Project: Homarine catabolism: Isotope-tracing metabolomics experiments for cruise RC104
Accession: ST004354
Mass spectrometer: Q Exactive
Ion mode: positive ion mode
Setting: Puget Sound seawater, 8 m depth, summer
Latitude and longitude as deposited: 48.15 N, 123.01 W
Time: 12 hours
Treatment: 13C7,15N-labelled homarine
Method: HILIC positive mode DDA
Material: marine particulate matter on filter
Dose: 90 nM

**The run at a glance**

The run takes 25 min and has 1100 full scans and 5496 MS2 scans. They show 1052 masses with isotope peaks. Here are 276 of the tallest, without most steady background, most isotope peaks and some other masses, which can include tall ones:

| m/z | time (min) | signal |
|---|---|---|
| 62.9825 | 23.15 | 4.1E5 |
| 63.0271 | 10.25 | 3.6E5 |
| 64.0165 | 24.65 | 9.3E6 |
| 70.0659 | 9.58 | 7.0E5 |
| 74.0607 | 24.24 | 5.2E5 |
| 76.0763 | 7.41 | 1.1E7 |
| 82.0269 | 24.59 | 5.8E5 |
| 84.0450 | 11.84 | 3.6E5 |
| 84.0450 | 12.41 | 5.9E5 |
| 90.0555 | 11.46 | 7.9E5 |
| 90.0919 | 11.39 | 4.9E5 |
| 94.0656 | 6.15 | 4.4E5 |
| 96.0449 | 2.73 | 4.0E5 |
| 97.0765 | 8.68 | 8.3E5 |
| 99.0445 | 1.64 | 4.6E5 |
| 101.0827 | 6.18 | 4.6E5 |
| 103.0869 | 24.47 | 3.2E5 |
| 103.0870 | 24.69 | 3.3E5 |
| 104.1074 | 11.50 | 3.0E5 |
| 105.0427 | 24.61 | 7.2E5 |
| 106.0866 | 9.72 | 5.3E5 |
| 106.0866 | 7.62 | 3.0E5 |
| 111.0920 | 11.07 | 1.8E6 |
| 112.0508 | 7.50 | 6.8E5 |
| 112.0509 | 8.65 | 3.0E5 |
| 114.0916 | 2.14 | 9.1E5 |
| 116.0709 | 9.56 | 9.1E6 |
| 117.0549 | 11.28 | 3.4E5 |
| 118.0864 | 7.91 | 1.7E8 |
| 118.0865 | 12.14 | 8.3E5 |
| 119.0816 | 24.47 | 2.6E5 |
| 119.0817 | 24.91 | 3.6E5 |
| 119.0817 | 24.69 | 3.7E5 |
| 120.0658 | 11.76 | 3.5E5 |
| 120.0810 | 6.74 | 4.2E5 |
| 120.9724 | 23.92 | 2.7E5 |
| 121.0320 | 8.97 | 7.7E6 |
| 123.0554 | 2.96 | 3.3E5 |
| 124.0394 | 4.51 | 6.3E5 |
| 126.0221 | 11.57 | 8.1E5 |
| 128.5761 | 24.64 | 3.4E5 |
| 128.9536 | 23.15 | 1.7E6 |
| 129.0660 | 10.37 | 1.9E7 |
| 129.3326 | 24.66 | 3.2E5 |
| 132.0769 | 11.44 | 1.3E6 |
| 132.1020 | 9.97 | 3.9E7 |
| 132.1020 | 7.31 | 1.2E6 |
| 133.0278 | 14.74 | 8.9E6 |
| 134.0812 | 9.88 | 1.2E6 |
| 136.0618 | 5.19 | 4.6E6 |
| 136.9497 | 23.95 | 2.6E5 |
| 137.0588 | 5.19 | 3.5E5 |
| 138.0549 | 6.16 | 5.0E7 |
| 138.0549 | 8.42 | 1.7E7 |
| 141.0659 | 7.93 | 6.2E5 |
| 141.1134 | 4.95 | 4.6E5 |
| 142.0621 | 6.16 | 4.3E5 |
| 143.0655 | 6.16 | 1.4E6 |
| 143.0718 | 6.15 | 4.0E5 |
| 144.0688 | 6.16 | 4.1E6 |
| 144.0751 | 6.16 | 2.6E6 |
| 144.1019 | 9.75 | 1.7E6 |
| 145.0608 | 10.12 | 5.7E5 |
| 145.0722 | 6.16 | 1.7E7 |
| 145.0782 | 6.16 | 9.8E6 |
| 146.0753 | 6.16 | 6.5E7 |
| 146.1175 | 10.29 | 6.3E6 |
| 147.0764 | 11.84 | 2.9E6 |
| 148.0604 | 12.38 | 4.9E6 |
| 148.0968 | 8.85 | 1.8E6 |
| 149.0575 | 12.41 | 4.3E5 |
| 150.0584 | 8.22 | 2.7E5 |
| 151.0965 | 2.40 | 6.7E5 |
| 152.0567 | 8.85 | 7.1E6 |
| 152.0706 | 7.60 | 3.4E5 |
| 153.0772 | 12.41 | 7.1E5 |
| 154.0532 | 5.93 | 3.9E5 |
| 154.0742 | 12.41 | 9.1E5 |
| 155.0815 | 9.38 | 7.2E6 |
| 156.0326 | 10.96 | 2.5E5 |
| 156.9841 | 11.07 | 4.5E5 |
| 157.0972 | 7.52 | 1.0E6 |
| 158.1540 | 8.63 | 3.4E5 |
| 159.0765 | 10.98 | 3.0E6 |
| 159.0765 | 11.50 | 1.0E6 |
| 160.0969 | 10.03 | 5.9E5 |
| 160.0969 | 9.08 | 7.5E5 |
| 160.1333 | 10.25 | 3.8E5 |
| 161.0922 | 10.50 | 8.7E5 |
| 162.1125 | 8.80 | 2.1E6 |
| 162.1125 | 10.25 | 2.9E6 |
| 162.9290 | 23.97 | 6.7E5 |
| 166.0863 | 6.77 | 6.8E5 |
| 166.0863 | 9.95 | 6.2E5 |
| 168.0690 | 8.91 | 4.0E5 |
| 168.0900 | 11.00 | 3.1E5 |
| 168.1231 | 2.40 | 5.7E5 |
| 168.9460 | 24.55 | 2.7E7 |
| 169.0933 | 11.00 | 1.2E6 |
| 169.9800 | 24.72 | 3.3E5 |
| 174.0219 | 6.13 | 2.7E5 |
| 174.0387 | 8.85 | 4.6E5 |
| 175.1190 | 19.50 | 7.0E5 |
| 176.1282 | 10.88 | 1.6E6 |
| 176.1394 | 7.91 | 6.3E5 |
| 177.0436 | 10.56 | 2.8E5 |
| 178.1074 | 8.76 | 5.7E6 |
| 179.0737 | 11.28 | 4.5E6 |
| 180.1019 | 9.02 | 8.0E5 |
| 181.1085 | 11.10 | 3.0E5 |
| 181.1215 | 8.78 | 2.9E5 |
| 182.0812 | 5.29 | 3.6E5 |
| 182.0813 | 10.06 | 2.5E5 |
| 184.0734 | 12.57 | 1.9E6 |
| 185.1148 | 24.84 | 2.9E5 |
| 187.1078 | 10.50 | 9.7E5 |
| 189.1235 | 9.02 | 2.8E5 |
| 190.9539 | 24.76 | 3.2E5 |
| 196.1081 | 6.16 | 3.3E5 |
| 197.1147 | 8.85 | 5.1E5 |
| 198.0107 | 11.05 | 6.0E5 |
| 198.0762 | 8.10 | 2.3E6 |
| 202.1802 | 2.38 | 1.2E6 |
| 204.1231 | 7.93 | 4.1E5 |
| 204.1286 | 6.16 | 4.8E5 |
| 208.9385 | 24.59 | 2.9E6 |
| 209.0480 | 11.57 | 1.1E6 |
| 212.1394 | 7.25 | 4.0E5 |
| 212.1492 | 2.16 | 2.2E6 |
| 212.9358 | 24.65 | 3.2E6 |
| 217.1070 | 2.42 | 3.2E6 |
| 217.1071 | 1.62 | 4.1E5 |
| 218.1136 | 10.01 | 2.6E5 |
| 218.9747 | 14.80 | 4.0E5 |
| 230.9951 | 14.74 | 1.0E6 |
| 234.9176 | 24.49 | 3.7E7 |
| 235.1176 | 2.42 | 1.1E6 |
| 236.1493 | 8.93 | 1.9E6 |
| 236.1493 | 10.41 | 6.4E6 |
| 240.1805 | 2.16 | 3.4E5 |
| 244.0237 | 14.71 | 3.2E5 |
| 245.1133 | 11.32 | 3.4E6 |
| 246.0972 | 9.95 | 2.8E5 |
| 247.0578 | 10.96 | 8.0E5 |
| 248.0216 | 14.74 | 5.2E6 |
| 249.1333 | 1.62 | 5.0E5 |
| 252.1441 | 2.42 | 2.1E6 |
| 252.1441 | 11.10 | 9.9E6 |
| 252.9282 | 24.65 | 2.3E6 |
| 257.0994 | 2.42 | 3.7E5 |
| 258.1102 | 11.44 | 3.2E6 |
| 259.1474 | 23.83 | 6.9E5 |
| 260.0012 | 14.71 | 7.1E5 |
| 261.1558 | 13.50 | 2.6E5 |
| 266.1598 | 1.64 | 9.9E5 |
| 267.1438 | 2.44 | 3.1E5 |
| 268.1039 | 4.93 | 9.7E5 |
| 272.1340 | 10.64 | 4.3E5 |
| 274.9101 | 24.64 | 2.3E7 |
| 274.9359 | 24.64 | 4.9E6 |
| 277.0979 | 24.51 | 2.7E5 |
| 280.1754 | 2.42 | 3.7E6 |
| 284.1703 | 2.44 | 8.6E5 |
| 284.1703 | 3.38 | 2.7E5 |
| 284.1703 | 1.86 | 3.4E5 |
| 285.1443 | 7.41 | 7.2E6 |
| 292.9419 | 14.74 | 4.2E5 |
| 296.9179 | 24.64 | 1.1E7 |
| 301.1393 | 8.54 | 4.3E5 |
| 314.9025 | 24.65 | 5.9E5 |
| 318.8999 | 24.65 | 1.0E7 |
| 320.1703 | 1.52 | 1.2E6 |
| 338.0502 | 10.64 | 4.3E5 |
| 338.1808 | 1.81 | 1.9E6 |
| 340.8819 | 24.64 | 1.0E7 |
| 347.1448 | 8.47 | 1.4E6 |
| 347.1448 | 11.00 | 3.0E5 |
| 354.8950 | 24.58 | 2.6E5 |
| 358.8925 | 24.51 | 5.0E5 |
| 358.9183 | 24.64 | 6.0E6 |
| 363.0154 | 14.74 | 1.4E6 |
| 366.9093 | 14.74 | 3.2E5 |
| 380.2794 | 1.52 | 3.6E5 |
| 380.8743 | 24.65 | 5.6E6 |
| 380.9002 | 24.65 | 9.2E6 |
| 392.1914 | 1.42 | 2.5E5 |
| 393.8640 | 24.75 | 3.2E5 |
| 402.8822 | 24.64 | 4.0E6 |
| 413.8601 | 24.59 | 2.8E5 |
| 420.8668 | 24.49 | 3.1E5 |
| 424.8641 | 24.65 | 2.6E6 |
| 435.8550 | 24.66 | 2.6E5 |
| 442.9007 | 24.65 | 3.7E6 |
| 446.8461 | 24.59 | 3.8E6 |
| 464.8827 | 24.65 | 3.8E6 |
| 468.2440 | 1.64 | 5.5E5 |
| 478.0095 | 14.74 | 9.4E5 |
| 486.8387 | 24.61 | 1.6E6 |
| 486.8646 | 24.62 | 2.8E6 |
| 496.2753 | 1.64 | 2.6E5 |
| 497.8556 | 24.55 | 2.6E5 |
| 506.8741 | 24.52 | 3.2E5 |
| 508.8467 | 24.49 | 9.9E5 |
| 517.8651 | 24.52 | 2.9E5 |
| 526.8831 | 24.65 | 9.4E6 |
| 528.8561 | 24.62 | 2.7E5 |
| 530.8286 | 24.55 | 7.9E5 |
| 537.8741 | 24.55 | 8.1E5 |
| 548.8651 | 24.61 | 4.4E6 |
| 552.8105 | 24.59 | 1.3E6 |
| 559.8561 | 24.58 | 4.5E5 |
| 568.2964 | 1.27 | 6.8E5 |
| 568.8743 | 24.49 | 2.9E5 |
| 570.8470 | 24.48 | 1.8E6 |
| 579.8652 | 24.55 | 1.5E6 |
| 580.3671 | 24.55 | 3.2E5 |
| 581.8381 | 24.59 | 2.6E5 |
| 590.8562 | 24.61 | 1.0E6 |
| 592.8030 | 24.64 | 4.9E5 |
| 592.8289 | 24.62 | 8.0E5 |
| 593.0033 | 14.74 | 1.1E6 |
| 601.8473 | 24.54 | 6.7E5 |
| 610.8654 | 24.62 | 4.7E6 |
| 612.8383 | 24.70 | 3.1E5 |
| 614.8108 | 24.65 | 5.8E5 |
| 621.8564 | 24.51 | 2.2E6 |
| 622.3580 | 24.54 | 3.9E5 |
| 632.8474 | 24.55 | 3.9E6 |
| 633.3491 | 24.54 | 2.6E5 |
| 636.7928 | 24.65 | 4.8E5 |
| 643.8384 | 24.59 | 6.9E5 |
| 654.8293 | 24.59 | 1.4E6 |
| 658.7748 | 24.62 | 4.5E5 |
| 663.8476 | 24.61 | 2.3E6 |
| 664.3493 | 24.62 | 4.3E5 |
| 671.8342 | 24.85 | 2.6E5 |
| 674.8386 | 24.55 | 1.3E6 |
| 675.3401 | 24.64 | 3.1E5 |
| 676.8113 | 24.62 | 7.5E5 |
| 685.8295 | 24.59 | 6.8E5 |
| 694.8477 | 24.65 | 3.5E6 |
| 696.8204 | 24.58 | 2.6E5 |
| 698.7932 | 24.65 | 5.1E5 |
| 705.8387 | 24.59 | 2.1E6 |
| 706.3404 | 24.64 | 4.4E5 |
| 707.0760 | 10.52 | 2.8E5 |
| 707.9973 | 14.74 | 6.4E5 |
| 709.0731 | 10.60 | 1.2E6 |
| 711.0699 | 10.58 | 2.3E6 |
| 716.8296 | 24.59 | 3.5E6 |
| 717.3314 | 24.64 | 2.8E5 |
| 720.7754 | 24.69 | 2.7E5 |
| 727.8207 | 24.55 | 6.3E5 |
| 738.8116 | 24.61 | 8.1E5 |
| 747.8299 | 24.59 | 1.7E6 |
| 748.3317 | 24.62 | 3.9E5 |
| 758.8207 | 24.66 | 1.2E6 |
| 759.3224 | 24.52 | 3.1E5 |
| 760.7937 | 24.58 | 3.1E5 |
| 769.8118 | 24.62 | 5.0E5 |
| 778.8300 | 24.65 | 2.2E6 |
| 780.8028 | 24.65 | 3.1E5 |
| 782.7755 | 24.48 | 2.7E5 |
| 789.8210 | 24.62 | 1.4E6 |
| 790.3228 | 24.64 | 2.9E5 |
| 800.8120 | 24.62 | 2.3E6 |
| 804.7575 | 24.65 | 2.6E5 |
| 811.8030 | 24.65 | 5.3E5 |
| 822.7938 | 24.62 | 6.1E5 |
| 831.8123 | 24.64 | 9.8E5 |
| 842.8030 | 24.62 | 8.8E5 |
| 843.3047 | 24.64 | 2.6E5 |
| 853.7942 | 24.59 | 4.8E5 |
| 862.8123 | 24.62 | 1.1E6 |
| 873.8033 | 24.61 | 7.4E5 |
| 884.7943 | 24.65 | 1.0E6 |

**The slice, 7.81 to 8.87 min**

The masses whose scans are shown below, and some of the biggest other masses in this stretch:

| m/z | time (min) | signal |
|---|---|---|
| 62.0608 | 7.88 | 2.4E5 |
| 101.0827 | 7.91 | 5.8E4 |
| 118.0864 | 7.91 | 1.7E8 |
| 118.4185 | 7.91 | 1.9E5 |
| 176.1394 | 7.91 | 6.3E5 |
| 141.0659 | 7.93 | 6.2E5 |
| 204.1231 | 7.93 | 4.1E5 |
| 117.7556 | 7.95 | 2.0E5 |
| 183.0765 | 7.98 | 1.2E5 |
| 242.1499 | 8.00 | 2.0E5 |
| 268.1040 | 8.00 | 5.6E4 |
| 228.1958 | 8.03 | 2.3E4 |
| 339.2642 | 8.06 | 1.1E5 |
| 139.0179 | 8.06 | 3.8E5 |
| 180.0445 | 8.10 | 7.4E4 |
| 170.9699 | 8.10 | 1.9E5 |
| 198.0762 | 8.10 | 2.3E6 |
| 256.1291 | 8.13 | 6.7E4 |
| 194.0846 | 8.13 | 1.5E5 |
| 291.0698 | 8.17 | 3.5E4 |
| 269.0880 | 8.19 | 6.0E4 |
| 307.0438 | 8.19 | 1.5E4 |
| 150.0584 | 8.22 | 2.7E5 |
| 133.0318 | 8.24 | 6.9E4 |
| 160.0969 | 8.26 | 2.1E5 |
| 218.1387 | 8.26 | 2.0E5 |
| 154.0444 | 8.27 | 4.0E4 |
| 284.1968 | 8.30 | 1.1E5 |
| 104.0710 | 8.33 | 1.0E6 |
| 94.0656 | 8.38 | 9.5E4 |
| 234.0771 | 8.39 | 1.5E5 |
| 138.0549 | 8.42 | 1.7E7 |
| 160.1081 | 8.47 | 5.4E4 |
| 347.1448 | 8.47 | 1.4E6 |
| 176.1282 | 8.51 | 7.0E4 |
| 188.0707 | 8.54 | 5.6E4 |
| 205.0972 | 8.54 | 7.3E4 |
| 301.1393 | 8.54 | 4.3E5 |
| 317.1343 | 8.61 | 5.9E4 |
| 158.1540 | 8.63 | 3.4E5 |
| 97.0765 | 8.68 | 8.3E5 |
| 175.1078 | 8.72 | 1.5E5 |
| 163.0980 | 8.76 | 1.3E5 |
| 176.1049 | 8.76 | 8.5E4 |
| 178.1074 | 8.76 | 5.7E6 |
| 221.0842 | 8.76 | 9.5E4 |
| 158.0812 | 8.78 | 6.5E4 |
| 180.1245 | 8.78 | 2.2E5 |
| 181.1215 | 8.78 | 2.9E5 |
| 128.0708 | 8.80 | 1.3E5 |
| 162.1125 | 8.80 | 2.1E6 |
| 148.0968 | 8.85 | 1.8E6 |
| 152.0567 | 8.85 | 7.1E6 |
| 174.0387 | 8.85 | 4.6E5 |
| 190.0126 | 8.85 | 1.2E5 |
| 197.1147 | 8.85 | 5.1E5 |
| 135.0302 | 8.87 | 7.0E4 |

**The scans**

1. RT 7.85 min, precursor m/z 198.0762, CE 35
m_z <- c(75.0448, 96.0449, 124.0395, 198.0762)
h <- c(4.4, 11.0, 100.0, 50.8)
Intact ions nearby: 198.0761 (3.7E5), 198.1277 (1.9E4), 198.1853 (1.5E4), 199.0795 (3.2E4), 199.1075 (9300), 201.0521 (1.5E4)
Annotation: C9H12NO4+; most likely C9H11NO4 as [M+H]+. No structure assigned. Confidence 0.72.
Fragment ions: 198.0762 C9H12NO4+ (precursor); 124.0395 C6H6NO2+; 96.0449 C5H6NO+; 75.0448 C3H7O2+
Ranked candidates for C9H11NO4 [M+H]+: 2,3-dihydroxypropyl pyridine-2-carboxylate, O=C(OCC(O)CO)c1ccccn1, p=40%; none of these, p=60%

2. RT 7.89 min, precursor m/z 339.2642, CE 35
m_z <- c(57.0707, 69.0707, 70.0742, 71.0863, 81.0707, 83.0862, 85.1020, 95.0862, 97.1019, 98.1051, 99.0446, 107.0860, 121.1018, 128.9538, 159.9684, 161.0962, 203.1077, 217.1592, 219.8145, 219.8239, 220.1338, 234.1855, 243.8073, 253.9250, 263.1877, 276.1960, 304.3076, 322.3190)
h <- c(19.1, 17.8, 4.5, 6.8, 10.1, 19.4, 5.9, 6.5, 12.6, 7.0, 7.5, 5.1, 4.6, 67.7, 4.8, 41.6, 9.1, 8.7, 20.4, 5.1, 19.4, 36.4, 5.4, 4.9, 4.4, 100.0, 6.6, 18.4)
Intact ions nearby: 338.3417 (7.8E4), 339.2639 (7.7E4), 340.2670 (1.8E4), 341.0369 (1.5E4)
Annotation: By mass alone: 161.0962 C11H13O+, 107.0860 C8H11+, 99.0446 C5H7O2+, 97.1019 C7H13+, 95.0862 C7H11+, 85.1020 C6H13+, 83.0862 C6H11+.

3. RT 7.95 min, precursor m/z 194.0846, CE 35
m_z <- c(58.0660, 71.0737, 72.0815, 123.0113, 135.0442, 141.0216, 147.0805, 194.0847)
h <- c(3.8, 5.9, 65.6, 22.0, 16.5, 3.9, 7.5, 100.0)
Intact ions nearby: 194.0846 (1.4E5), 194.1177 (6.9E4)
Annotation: Ion formula probably C7H16NO3S+. Confidence 0.77.
Fragment ions: 194.0847 C7H16NO3S+ (precursor); 123.0113 C3H7O3S+; 72.0815 C4H10N+; 58.0660 C3H8N+

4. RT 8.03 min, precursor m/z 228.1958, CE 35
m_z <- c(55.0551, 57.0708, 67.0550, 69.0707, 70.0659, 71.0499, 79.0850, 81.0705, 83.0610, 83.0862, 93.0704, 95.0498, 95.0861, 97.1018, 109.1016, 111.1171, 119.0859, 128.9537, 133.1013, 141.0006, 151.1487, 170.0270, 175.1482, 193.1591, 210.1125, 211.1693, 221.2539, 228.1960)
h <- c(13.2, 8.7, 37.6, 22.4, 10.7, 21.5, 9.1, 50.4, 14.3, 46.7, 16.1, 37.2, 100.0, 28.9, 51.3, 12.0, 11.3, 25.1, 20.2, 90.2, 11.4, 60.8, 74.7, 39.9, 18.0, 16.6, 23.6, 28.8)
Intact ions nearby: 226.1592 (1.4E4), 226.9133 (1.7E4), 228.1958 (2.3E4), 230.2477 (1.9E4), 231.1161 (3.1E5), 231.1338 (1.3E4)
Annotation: C13H26NO2+; most likely C13H25NO2 as [M+H]+. No structure assigned. Confidence 0.73.
Fragment ions: 228.1960 C13H26NO2+ (precursor); 211.1693 C13H23O2+; 193.1591 C13H21O+; 175.1482 C13H19+; 151.1487 C11H19+; 133.1013 C10H13+; 119.0859 C9H11+; 111.1171 C8H15+; 109.1016 C8H13+; 97.1018 C7H13+; 95.0861 C7H11+; 95.0498 C6H7O+; 93.0704 C7H9+; 83.0862 C6H11+; 81.0705 C6H9+; 71.0499 C4H7O+; 70.0659 C4H8N+; 69.0707 C5H9+; 67.0550 C5H7+; 57.0708 C4H9+; 55.0551 C4H7+
Ranked candidates for C13H25NO2 [M+H]+: 13-aminotridec-8-enoic acid, NCCCCC=CCCCCCCC(=O)O, p=33%; none of these, p=67%

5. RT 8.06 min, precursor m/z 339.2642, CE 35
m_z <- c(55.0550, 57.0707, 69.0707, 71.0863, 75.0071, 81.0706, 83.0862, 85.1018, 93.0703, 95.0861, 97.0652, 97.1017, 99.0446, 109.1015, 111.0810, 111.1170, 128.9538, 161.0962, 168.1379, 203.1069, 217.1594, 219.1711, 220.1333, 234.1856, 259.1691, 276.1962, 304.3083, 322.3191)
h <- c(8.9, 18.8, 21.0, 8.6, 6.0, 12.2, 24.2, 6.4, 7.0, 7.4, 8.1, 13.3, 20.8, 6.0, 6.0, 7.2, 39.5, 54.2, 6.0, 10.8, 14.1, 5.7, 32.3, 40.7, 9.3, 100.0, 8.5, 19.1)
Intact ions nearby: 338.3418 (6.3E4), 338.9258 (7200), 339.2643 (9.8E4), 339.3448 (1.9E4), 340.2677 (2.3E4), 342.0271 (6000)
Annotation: Candidate ion formulas, none certain: C19H35N2O3+ 0.60. If right, neutral C19H34N2O3, [M+H]+. If C19H35N2O3+: fragments: 276.1962 C17H26NO2+, 234.1856 C15H24NO+, 219.1711 C10H23N2O3+, 168.1379 C10H18NO+, 161.0962 C11H13O+, 111.1170 C8H15+, 111.0810 C7H11O+, 109.1015 C8H13+, 99.0446 C5H7O2+, 97.1017 C7H13+, 97.0652 C6H9O+, 95.0861 C7H11+, 93.0703 C7H9+, 85.1018 C6H13+, 83.0862 C6H11+, 81.0706 C6H9+, 75.0071 C2H3O3+, 71.0863 C5H11+, 69.0707 C5H9+, 57.0707 C4H9+, 55.0550 C4H7+.

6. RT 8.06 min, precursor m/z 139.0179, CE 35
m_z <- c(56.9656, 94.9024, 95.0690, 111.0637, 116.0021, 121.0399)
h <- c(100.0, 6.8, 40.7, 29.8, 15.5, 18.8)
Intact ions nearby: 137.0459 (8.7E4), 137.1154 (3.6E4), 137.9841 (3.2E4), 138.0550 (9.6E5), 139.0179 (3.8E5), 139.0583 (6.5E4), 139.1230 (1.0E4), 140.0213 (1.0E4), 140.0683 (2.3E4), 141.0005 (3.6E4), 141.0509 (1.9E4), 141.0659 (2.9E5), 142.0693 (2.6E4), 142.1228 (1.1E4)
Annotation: Likely calcium adduct ion: CaC4H7N2O+. This scan alone may not settle the call. Confidence 0.90.

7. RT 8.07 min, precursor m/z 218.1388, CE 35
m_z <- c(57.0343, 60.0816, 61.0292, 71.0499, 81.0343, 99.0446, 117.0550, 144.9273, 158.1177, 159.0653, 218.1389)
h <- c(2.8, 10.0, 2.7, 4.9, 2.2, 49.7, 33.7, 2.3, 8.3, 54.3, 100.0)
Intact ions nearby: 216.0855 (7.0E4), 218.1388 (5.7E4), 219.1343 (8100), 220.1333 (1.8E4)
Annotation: C10H20NO4+; most likely C10H20NO4 as [M]+. No structure assigned. Confidence 0.82.
Fragment ions: 218.1389 C10H20NO4+ (precursor); 159.0653 C7H11O4+; 158.1177 C8H16NO2+; 117.0550 C5H9O3+; 99.0446 C5H7O2+; 81.0343 C5H5O+; 71.0499 C4H7O+; 61.0292 C2H5O2+; 60.0816 C3H10N+; 57.0343 C3H5O+

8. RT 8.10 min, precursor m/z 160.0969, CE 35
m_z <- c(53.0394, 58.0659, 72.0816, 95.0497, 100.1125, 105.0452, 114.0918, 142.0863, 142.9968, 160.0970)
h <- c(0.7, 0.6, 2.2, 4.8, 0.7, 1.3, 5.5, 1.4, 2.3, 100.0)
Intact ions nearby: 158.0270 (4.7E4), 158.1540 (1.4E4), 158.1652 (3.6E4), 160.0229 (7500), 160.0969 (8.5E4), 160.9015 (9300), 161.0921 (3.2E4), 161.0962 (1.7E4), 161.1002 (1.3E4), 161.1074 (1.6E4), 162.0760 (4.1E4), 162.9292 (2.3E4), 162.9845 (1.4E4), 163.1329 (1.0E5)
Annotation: C7H14NO3+; most likely C7H13NO3 as [M+H]+. No structure assigned. Confidence 0.89.
Fragment ions: 160.0970 C7H14NO3+ (precursor); 142.0863 C7H12NO2+; 114.0918 C6H12NO+; 95.0497 C6H7O+; 72.0816 C4H10N+; 58.0659 C3H8N+; 53.0394 C4H5+

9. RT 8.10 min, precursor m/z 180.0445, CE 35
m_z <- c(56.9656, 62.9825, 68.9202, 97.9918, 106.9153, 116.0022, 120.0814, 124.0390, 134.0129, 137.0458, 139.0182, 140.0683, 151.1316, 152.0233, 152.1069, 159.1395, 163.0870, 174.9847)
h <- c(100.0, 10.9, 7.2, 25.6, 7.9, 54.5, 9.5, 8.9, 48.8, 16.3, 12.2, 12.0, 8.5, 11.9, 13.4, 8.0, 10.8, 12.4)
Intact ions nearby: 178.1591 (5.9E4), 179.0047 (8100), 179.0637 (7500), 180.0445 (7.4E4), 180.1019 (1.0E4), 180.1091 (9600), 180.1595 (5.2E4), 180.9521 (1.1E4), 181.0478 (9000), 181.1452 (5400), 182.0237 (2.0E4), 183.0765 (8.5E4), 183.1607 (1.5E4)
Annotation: No confident match or formula. The spectrum may be mixed.

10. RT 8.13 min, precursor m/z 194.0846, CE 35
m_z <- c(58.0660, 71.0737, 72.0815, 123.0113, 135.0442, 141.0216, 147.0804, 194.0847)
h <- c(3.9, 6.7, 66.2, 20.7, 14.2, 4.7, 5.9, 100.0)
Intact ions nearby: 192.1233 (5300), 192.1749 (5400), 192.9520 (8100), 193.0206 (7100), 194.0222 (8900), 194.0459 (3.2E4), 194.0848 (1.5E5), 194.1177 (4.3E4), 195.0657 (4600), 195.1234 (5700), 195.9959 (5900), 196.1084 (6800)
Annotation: Ion formula probably C7H16NO3S+. Confidence 0.77.
Fragment ions: 194.0847 C7H16NO3S+ (precursor); 123.0113 C3H7O3S+; 72.0815 C4H10N+; 58.0660 C3H8N+

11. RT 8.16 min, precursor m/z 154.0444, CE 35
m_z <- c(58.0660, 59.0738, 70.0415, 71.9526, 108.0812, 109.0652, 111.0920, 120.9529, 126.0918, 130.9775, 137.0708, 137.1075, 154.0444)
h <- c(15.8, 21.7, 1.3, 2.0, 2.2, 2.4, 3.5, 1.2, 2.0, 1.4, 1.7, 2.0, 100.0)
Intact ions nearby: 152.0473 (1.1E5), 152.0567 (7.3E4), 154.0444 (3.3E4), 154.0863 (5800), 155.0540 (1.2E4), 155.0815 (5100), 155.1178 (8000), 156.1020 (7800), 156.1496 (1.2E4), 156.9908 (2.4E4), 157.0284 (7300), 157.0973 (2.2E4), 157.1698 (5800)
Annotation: By mass alone: 109.0652 C7H9O+.

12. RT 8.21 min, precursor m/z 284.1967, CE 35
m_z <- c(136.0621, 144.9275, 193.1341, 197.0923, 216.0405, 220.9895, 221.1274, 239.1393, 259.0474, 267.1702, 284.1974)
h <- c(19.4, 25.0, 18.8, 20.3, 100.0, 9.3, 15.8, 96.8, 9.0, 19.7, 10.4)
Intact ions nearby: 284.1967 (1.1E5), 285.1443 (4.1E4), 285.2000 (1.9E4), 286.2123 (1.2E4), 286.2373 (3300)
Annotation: Ion formula probably C14H26N3O3+. This scan alone may not settle the call.

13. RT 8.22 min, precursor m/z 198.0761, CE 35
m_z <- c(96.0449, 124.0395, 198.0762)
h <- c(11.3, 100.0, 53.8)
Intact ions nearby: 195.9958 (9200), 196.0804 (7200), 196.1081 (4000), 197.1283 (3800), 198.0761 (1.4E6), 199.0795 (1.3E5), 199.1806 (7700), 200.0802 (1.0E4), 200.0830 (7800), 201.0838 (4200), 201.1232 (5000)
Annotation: Ion formula C9H12NO4+; adduct and structure open. Confidence 0.99.
Fragment ions: 198.0762 C9H12NO4+ (precursor); 124.0395 C6H6NO2+; 96.0449 C5H6NO+

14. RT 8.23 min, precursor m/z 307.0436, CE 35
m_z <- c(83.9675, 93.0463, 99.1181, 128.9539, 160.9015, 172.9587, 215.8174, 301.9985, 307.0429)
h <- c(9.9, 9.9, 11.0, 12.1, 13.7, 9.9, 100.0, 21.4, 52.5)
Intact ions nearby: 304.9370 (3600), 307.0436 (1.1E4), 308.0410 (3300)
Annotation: Reads as inorganic or metal-containing ion. Confidence 0.65.

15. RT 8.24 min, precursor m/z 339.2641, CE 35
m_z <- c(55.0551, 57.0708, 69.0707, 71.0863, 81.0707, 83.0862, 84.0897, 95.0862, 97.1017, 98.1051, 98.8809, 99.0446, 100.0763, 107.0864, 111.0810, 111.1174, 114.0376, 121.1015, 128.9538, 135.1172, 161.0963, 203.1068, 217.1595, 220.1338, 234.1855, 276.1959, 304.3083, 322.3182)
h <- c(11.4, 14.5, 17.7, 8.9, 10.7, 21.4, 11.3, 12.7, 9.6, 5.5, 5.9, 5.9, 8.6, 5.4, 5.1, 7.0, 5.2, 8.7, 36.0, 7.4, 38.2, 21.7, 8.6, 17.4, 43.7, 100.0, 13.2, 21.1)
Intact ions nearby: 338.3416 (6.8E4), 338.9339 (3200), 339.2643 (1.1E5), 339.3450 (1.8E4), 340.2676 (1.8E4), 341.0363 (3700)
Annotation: Candidate ion formulas, none certain: C19H35N2O3+ 0.56. If right, neutral C19H34N2O3, [M+H]+. If C19H35N2O3+: assigned product ions: 276.1959 C17H26NO2+, 234.1855 C15H24NO+, 161.0963 C11H13O+, 135.1172 C10H15+, 121.1015 C9H13+, 111.1174 C8H15+, 111.0810 C7H11O+, 107.0864 C8H11+, 100.0763 C5H10NO+, 99.0446 C5H7O2+, 97.1017 C7H13+, 95.0862 C7H11+, 83.0862 C6H11+, 81.0707 C6H9+, 71.0863 C5H11+, 69.0707 C5H9+, 57.0708 C4H9+, 55.0551 C4H7+.

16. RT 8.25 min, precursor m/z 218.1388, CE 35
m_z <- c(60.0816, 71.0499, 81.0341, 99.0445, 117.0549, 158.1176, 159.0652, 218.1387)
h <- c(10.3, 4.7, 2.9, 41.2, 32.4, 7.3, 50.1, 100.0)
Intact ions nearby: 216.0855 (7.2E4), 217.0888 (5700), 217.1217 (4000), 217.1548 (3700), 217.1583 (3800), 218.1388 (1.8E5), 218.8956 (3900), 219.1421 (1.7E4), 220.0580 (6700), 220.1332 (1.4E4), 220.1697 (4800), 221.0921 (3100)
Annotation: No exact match. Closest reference: Carnitine, C[N+](C)(C)CC(O)CC(=O)[O-] ([M+H]+ 162.1125), shifted by +56.0262 (+C3H4O). Likely C10H19NO4, observed as [M+H]+. Treat the relationship as a lead only.
Fragment ions: 218.1387 C10H20NO4+ (precursor); 159.0652 C7H11O4+; 158.1176 C8H16NO2+; 117.0549 C5H9O3+; 99.0445 C5H7O2+; 60.0816 C3H10N+

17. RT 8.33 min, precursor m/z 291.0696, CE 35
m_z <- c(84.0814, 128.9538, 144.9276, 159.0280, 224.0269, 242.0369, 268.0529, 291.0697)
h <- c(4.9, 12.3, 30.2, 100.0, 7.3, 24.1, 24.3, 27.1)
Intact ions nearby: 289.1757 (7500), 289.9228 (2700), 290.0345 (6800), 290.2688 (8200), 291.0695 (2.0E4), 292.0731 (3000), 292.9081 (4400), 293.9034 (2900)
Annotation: Ion formula C10H12N4NaO5+; adduct and structure open. This ion alone may not settle the call. Confidence 0.94.
Fragment ions: 291.0697 C10H12N4NaO5+ (precursor); 159.0280 C5H4N4NaO+; 84.0814 C5H10N+

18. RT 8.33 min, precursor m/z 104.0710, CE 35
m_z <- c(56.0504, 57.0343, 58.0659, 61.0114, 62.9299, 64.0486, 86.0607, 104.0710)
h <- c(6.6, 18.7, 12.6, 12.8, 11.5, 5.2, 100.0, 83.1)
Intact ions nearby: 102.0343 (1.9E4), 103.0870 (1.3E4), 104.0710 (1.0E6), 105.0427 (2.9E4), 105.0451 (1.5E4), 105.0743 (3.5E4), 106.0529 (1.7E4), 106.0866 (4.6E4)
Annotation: [M+H]+ of C4H9NO2; best candidate, uncertain: 3-aminoisobutanoic acid, CC(CN)C(=O)O. Confidence 0.59.
Fragment ions: 104.0710 C4H10NO2+ (precursor); 86.0607 C4H8NO+; 58.0659 C3H8N+; 57.0343 C3H5O+; 56.0504 C3H6N+
Ranked candidates for C4H9NO2 [M+H]+: 3-aminoisobutanoic acid, CC(CN)C(=O)O, p=59%; none of these, p=41%

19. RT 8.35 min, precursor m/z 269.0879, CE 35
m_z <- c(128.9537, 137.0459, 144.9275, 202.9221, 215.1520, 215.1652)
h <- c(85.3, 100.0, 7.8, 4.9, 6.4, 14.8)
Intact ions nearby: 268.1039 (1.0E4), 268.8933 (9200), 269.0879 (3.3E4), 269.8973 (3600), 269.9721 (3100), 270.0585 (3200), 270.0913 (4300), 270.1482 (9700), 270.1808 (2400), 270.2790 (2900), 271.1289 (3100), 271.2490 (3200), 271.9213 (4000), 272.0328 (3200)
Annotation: Appears at about the same time as scan 17, and together they fit one molecule, C10H12N4O5, as [M+Na]+ there and [M+H]+ here. [M+H]+ of C10H12N4O5; best candidate, uncertain: Inosine, O=c1nc[nH]c2c1ncn2C1OC(CO)C(O)C1O.

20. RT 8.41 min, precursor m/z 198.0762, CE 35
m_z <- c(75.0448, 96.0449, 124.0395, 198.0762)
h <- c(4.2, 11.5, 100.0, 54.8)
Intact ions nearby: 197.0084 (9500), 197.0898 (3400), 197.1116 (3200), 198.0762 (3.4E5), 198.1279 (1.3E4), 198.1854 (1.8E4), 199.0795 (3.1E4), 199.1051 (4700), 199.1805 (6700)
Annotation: C9H12NO4+; most likely C9H11NO4 as [M+H]+. No structure assigned. Confidence 0.72.
Fragment ions: 198.0762 C9H12NO4+ (precursor); 124.0395 C6H6NO2+; 96.0449 C5H6NO+; 75.0448 C3H7O2+
Ranked candidates for C9H11NO4 [M+H]+: 2,3-dihydroxypropyl pyridine-2-carboxylate, O=C(OCC(O)CO)c1ccccn1, p=40%; none of these, p=60%

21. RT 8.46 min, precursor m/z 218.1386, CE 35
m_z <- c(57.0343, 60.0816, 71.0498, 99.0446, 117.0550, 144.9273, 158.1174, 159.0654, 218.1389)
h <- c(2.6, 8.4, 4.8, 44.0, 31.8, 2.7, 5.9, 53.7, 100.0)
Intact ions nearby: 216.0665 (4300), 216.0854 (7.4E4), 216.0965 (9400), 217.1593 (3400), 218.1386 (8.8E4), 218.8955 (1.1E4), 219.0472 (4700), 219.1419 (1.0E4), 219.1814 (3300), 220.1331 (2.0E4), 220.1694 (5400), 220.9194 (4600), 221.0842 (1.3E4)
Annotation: C10H20NO4+; most likely C10H20NO4 as [M]+. No structure assigned. Confidence 0.82.
Fragment ions: 218.1389 C10H20NO4+ (precursor); 159.0654 C7H11O4+; 158.1174 C8H16NO2+; 117.0550 C5H9O3+; 99.0446 C5H7O2+; 71.0498 C4H7O+; 60.0816 C3H10N+; 57.0343 C3H5O+

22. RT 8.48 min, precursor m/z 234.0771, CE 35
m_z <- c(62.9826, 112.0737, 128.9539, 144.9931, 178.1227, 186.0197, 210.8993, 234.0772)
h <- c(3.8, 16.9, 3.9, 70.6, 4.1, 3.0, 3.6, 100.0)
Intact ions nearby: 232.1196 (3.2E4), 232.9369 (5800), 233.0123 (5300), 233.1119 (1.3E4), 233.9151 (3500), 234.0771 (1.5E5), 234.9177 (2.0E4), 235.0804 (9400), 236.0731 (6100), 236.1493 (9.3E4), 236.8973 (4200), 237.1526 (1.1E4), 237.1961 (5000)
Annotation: [M+Na]+ of C7H17NO4S; best candidate, uncertain: C[N+](C)(CCO)CCCS(=O)(=O)[O-]. Confidence 0.54. Class: Organic sulfonic acids and derivatives.
Fragment ions: 234.0772 C7H17NNaO4S+ (precursor); 144.9931 C3H6NaO3S+; 112.0737 C4H11NNaO+
Ranked candidates for C7H17NO4S [M+Na]+: C[N+](C)(CCO)CCCS(=O)(=O)[O-], p=54%; none of these, p=46%

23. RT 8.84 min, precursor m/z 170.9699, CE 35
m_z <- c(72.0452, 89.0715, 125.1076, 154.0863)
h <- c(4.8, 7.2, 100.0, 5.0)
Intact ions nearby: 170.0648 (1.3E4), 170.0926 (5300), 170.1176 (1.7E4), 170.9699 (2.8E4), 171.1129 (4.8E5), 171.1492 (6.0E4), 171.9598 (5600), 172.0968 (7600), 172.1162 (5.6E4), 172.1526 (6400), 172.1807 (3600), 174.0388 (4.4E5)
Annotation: No confident match or formula. The spectrum may be mixed.

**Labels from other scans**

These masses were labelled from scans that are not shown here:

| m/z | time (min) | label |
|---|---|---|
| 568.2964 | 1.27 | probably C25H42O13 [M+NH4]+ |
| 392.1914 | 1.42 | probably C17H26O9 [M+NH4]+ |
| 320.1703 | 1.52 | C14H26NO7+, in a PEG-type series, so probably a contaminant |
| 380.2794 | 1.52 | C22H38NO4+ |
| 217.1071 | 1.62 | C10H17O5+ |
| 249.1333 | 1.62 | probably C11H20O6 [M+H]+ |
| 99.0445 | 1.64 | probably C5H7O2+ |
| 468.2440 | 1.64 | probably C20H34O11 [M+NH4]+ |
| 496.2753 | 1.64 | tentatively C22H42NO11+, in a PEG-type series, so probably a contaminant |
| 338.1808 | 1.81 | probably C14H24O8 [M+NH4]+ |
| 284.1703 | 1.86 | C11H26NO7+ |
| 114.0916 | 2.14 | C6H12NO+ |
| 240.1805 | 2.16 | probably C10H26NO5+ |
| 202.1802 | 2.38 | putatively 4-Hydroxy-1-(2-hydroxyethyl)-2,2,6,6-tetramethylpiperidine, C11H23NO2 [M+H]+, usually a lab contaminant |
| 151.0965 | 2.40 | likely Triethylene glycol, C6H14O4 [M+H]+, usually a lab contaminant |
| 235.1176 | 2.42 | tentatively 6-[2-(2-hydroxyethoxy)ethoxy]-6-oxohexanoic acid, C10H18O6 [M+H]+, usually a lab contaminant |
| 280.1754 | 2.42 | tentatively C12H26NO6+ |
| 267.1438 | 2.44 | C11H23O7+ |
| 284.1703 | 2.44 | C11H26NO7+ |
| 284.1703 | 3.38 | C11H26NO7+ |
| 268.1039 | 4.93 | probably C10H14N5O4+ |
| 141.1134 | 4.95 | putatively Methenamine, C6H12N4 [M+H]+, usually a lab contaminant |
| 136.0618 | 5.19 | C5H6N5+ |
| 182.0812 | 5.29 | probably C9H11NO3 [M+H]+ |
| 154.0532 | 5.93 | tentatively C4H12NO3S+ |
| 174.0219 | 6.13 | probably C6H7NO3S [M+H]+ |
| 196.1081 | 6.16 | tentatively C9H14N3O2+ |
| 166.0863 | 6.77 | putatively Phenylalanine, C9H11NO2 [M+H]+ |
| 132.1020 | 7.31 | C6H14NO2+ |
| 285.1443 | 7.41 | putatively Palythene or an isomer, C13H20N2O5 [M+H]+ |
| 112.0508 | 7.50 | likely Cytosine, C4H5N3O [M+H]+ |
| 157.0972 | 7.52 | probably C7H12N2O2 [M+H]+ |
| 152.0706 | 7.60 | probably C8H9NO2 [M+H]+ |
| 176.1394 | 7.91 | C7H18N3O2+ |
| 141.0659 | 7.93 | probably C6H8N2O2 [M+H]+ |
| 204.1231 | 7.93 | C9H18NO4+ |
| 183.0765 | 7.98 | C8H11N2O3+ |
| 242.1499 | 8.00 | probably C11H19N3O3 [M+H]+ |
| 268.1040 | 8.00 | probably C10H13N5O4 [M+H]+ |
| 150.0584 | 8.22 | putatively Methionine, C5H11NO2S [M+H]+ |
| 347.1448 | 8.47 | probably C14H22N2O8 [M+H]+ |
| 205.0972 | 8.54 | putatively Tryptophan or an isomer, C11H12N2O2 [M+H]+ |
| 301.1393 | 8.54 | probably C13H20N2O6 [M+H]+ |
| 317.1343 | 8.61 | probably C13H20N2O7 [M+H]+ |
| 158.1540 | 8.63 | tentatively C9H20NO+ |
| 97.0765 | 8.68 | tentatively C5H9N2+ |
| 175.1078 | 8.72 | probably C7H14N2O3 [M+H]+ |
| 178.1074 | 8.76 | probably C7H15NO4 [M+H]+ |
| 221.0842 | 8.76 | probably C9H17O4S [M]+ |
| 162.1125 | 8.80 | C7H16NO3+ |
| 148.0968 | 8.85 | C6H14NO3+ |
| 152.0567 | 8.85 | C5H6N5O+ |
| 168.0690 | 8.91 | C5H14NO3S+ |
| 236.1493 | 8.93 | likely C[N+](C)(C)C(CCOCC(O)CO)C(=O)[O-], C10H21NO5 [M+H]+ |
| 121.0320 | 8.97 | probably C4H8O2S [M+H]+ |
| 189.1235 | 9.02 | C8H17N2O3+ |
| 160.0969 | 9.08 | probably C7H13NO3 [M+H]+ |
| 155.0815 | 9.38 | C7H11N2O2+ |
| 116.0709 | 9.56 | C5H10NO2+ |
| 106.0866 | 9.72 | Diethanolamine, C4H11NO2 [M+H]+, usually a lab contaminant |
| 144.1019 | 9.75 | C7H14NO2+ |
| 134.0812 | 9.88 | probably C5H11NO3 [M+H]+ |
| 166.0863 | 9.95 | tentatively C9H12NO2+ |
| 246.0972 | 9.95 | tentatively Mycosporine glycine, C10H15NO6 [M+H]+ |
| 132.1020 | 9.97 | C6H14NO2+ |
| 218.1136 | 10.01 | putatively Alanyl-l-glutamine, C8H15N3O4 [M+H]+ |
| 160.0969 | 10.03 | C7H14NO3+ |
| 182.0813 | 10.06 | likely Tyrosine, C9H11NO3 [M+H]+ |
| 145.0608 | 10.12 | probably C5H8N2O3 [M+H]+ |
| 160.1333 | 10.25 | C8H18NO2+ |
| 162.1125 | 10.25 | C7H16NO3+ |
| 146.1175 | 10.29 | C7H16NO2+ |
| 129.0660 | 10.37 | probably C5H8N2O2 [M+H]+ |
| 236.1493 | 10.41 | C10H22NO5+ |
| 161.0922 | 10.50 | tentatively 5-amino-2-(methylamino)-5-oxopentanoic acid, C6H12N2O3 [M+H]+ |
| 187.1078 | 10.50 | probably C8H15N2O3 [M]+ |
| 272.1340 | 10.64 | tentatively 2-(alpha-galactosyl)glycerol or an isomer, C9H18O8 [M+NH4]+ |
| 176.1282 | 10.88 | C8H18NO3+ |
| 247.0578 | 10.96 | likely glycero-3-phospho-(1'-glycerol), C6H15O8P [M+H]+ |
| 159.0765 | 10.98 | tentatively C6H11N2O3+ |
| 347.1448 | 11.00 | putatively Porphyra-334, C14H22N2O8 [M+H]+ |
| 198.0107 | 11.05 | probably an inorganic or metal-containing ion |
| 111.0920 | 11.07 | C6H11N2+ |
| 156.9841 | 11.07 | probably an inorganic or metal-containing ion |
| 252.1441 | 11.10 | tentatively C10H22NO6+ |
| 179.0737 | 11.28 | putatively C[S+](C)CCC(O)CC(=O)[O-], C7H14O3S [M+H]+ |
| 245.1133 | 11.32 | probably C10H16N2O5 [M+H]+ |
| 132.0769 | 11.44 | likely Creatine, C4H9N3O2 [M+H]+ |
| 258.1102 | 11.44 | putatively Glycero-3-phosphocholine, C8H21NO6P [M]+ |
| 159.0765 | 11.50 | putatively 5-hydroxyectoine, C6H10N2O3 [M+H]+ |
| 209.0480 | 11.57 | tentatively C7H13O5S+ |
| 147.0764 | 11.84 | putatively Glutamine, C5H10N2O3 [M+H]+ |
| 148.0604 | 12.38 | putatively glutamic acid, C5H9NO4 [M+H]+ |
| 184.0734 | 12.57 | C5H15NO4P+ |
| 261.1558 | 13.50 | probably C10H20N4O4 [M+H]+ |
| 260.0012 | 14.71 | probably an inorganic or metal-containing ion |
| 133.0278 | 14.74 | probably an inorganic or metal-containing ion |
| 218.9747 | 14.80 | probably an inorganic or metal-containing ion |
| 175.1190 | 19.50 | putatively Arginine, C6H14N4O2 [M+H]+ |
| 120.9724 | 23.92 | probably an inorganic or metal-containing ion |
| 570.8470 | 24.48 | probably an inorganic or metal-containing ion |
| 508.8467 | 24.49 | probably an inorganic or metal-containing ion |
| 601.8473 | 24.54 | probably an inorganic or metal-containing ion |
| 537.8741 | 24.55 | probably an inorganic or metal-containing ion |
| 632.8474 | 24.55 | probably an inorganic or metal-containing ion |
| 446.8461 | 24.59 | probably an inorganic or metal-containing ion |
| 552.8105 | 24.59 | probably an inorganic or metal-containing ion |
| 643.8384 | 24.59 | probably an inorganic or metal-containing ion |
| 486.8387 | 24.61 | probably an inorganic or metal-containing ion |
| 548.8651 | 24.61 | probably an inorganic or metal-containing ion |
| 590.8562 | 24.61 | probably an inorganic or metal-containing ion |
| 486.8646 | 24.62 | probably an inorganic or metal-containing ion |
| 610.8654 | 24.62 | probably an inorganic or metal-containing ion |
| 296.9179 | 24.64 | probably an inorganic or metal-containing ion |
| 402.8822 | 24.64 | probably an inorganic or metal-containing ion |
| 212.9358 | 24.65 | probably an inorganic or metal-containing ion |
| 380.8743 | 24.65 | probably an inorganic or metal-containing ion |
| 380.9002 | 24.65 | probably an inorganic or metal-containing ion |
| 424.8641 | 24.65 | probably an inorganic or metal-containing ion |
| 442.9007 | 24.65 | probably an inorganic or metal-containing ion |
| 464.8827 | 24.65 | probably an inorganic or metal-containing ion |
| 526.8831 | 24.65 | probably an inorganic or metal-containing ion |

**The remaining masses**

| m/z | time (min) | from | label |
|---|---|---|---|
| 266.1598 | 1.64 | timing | probably [M+NH4]+ of the molecule that gives 249.1333 (C11H20O6) |
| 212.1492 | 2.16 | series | probably a PEG-type polymer or detergent, one of a series 44.026 Da apart in neutral mass |
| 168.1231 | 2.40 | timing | probably [M+NH4]+ of the molecule that gives 151.0965 (likely Triethylene glycol), usually a lab contaminant |
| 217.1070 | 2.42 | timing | probably [M+H-H2O]+ of the molecule that gives 235.1176 (C10H18O6), usually a lab contaminant |
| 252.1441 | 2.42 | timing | probably [M+NH4]+ of the molecule that gives 235.1176 (C10H18O6), usually a lab contaminant |
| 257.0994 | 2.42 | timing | probably [M+Na]+ of the molecule that gives 235.1176 (C10H18O6), usually a lab contaminant |
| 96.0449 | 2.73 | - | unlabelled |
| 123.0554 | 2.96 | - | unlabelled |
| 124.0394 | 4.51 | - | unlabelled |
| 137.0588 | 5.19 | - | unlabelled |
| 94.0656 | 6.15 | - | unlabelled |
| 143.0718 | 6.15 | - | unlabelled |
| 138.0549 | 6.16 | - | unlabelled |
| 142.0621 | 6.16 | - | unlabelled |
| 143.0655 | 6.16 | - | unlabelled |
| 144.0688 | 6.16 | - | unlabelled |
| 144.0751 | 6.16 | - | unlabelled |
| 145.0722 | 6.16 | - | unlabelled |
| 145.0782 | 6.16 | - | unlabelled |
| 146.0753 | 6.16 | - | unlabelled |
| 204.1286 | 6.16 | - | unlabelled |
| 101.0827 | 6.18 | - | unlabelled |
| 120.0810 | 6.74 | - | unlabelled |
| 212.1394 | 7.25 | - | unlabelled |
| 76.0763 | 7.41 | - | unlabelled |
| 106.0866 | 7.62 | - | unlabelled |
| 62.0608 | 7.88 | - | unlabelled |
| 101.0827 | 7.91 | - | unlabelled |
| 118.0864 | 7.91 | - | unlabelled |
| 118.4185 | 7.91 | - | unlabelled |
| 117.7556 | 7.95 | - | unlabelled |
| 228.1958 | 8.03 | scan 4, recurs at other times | probably C13H25NO2 [M+H]+ (perhaps background, or a peak's tail) |
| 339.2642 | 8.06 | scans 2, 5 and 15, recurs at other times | unlabelled (perhaps background, or a peak's tail) |
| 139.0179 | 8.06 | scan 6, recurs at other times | probably a calcium adduct ion (perhaps background, or a peak's tail) |
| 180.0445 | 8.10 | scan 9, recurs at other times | unlabelled (perhaps background, or a peak's tail) |
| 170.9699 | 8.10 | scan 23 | unlabelled |
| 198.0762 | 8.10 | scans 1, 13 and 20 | probably C9H11NO4 [M+H]+ |
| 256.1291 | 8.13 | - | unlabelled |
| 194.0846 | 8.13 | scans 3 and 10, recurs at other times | tentatively C7H16NO3S+ (perhaps background, or a peak's tail) |
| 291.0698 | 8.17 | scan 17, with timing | probably [M+Na]+ of the molecule that gives 269.0880 (tentatively Inosine) |
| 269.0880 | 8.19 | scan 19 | tentatively Inosine, C10H12N4O5 [M+H]+ |
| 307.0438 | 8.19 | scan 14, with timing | probably [M+K]+ of the molecule that gives 269.0880 (tentatively Inosine) |
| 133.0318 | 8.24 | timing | probably [M+H-NH3]+ of the molecule that gives 150.0584 (putatively Methionine) |
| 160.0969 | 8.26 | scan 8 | probably C7H13NO3 [M+H]+ |
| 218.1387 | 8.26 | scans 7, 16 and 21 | probably C10H20NO4 [M]+ |
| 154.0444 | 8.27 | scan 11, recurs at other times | unlabelled (perhaps background, or a peak's tail) |
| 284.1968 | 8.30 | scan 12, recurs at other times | tentatively C14H26N3O3+ (perhaps background, or a peak's tail) |
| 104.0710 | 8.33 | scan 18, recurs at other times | tentatively 3-aminoisobutanoic acid, C4H9NO2 [M+H]+ (perhaps background, or a peak's tail) |
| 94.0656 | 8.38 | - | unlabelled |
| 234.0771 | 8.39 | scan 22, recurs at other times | tentatively C[N+](C)(CCO)CCCS(=O)(=O)[O-], C7H17NO4S [M+Na]+, usually a lab contaminant (perhaps background, or a peak's tail) |
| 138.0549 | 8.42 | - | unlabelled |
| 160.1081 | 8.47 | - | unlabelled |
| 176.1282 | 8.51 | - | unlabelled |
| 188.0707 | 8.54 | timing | probably [M+H-NH3]+ of the molecule that gives 205.0972 (putatively Tryptophan or an isomer) |
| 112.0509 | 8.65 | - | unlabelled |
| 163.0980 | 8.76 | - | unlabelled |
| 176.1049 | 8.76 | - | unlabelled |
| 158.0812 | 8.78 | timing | probably [M+H-NH3]+ of the molecule that gives 175.1078 (C7H14N2O3) |
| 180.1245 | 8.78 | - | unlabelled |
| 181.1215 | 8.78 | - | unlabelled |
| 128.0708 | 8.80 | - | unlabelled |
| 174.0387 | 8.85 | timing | probably [M+Na]+ of the molecule that gives 152.0567 (C5H5N5O) |
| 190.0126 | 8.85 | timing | probably [M+K]+ of the molecule that gives 152.0567 (C5H5N5O) |
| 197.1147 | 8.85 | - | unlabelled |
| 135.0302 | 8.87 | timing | probably [M+H-NH3]+ of the molecule that gives 152.0567 (C5H5N5O) |
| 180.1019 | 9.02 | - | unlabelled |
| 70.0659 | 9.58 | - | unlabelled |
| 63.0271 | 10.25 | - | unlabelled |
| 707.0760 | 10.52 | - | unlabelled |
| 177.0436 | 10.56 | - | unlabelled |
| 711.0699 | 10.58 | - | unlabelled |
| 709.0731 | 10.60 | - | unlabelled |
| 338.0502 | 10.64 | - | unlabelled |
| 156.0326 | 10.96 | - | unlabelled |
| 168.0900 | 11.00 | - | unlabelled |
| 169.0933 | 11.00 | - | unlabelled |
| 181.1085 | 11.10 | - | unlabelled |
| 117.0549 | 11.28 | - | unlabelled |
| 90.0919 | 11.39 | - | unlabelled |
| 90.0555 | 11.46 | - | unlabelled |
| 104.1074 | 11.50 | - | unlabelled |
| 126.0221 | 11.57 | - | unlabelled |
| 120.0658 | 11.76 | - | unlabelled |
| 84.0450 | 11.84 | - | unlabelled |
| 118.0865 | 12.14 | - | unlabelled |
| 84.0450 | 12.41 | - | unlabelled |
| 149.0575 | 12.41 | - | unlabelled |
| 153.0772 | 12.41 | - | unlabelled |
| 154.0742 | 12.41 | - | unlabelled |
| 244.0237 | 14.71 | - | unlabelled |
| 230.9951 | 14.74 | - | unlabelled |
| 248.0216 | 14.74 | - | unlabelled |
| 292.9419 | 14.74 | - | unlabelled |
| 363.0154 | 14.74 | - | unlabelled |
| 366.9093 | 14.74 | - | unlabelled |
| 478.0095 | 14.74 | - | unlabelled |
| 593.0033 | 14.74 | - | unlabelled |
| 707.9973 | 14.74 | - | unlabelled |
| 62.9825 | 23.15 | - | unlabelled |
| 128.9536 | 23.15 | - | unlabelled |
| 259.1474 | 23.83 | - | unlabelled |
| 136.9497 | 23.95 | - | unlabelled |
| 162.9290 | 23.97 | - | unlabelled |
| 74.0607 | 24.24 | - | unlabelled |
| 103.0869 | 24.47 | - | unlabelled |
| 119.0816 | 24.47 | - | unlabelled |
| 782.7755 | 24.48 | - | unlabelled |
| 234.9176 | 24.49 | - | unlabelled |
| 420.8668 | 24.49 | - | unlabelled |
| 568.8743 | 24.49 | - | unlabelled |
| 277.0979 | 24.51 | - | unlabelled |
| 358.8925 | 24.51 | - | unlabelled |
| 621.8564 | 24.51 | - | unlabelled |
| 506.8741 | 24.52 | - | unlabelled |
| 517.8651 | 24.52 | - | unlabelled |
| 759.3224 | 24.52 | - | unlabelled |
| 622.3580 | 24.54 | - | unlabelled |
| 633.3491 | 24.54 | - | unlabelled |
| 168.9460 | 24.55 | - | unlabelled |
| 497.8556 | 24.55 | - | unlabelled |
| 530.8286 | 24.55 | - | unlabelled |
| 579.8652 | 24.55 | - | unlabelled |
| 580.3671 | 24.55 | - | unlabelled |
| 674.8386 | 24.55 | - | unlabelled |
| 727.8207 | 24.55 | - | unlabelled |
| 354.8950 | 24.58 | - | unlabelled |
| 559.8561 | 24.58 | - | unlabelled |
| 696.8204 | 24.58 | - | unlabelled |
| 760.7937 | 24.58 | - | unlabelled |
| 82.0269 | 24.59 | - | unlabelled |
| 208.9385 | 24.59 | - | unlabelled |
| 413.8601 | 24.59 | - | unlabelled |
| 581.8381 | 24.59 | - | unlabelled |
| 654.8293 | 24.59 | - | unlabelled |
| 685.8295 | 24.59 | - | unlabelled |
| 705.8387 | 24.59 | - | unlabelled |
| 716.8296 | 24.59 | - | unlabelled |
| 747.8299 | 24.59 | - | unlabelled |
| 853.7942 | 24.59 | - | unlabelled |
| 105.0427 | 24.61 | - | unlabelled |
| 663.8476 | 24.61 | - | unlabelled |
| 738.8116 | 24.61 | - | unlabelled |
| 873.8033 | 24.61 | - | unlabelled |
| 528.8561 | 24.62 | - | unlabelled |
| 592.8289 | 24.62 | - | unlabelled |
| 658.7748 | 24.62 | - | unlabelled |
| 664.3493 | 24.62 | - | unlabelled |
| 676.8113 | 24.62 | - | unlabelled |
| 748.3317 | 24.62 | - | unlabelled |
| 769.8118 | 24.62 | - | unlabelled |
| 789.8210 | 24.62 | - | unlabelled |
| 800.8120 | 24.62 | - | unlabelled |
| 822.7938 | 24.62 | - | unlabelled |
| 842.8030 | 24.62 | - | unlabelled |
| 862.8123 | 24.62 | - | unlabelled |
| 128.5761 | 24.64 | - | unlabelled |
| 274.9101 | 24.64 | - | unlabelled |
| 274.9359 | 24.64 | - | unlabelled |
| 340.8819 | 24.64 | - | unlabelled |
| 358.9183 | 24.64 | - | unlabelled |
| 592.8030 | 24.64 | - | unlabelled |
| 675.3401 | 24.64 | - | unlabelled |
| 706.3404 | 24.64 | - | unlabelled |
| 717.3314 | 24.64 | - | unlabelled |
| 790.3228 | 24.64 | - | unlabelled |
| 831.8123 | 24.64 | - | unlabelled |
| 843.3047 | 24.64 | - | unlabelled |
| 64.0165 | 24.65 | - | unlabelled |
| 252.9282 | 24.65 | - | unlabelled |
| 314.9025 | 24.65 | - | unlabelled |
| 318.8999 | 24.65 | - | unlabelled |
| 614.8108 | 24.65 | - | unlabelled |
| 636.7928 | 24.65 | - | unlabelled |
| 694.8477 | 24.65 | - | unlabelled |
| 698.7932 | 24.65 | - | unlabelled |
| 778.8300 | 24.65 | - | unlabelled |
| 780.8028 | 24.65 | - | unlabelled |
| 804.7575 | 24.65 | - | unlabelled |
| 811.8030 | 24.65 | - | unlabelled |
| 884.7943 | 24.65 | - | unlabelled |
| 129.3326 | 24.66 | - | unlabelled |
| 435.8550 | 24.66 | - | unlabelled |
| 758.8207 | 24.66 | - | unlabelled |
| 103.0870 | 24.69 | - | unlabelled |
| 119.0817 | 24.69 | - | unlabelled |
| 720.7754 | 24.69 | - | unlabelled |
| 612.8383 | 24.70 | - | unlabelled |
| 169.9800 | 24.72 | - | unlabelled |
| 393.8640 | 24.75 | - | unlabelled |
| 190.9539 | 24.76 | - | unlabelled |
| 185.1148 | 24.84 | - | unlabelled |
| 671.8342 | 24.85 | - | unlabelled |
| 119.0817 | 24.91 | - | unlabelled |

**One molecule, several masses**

- At 1.62 min, 2 masses probably come from one molecule, C11H20O6: 249.1333 [M+H]+ and 266.1598 [M+NH4]+.
- At 2.40 min, 2 masses probably come from one molecule, likely Triethylene glycol (C6H14O4), usually a lab contaminant: 151.0965 [M+H]+ and 168.1231 [M+NH4]+.
- At 2.42 min, 4 masses probably come from one molecule, tentatively 6-[2-(2-hydroxyethoxy)ethoxy]-6-oxohexanoic acid (C10H18O6), usually a lab contaminant: 235.1176 [M+H]+, 257.0994 [M+Na]+, 252.1441 [M+NH4]+ and 217.1070 [M+H-H2O]+.
- At 8.19 min, 3 masses probably come from one molecule, tentatively Inosine (C10H12N4O5): 269.0880 [M+H]+, 291.0698 [M+Na]+ and 307.0438 [M+K]+.
- At 8.22 min, 2 masses probably come from one molecule, putatively Methionine (C5H11NO2S): 150.0584 [M+H]+ and 133.0318 [M+H-NH3]+.
- At 8.54 min, 2 masses probably come from one molecule, putatively Tryptophan or an isomer (C11H12N2O2): 205.0972 [M+H]+ and 188.0707 [M+H-NH3]+.
- At 8.72 min, 2 masses probably come from one molecule, C7H14N2O3: 175.1078 [M+H]+ and 158.0812 [M+H-NH3]+.
- At 8.85 min, 4 masses probably come from one molecule, C5H5N5O: 152.0567 [M+H]+, 174.0387 [M+Na]+, 190.0126 [M+K]+ and 135.0302 [M+H-NH3]+.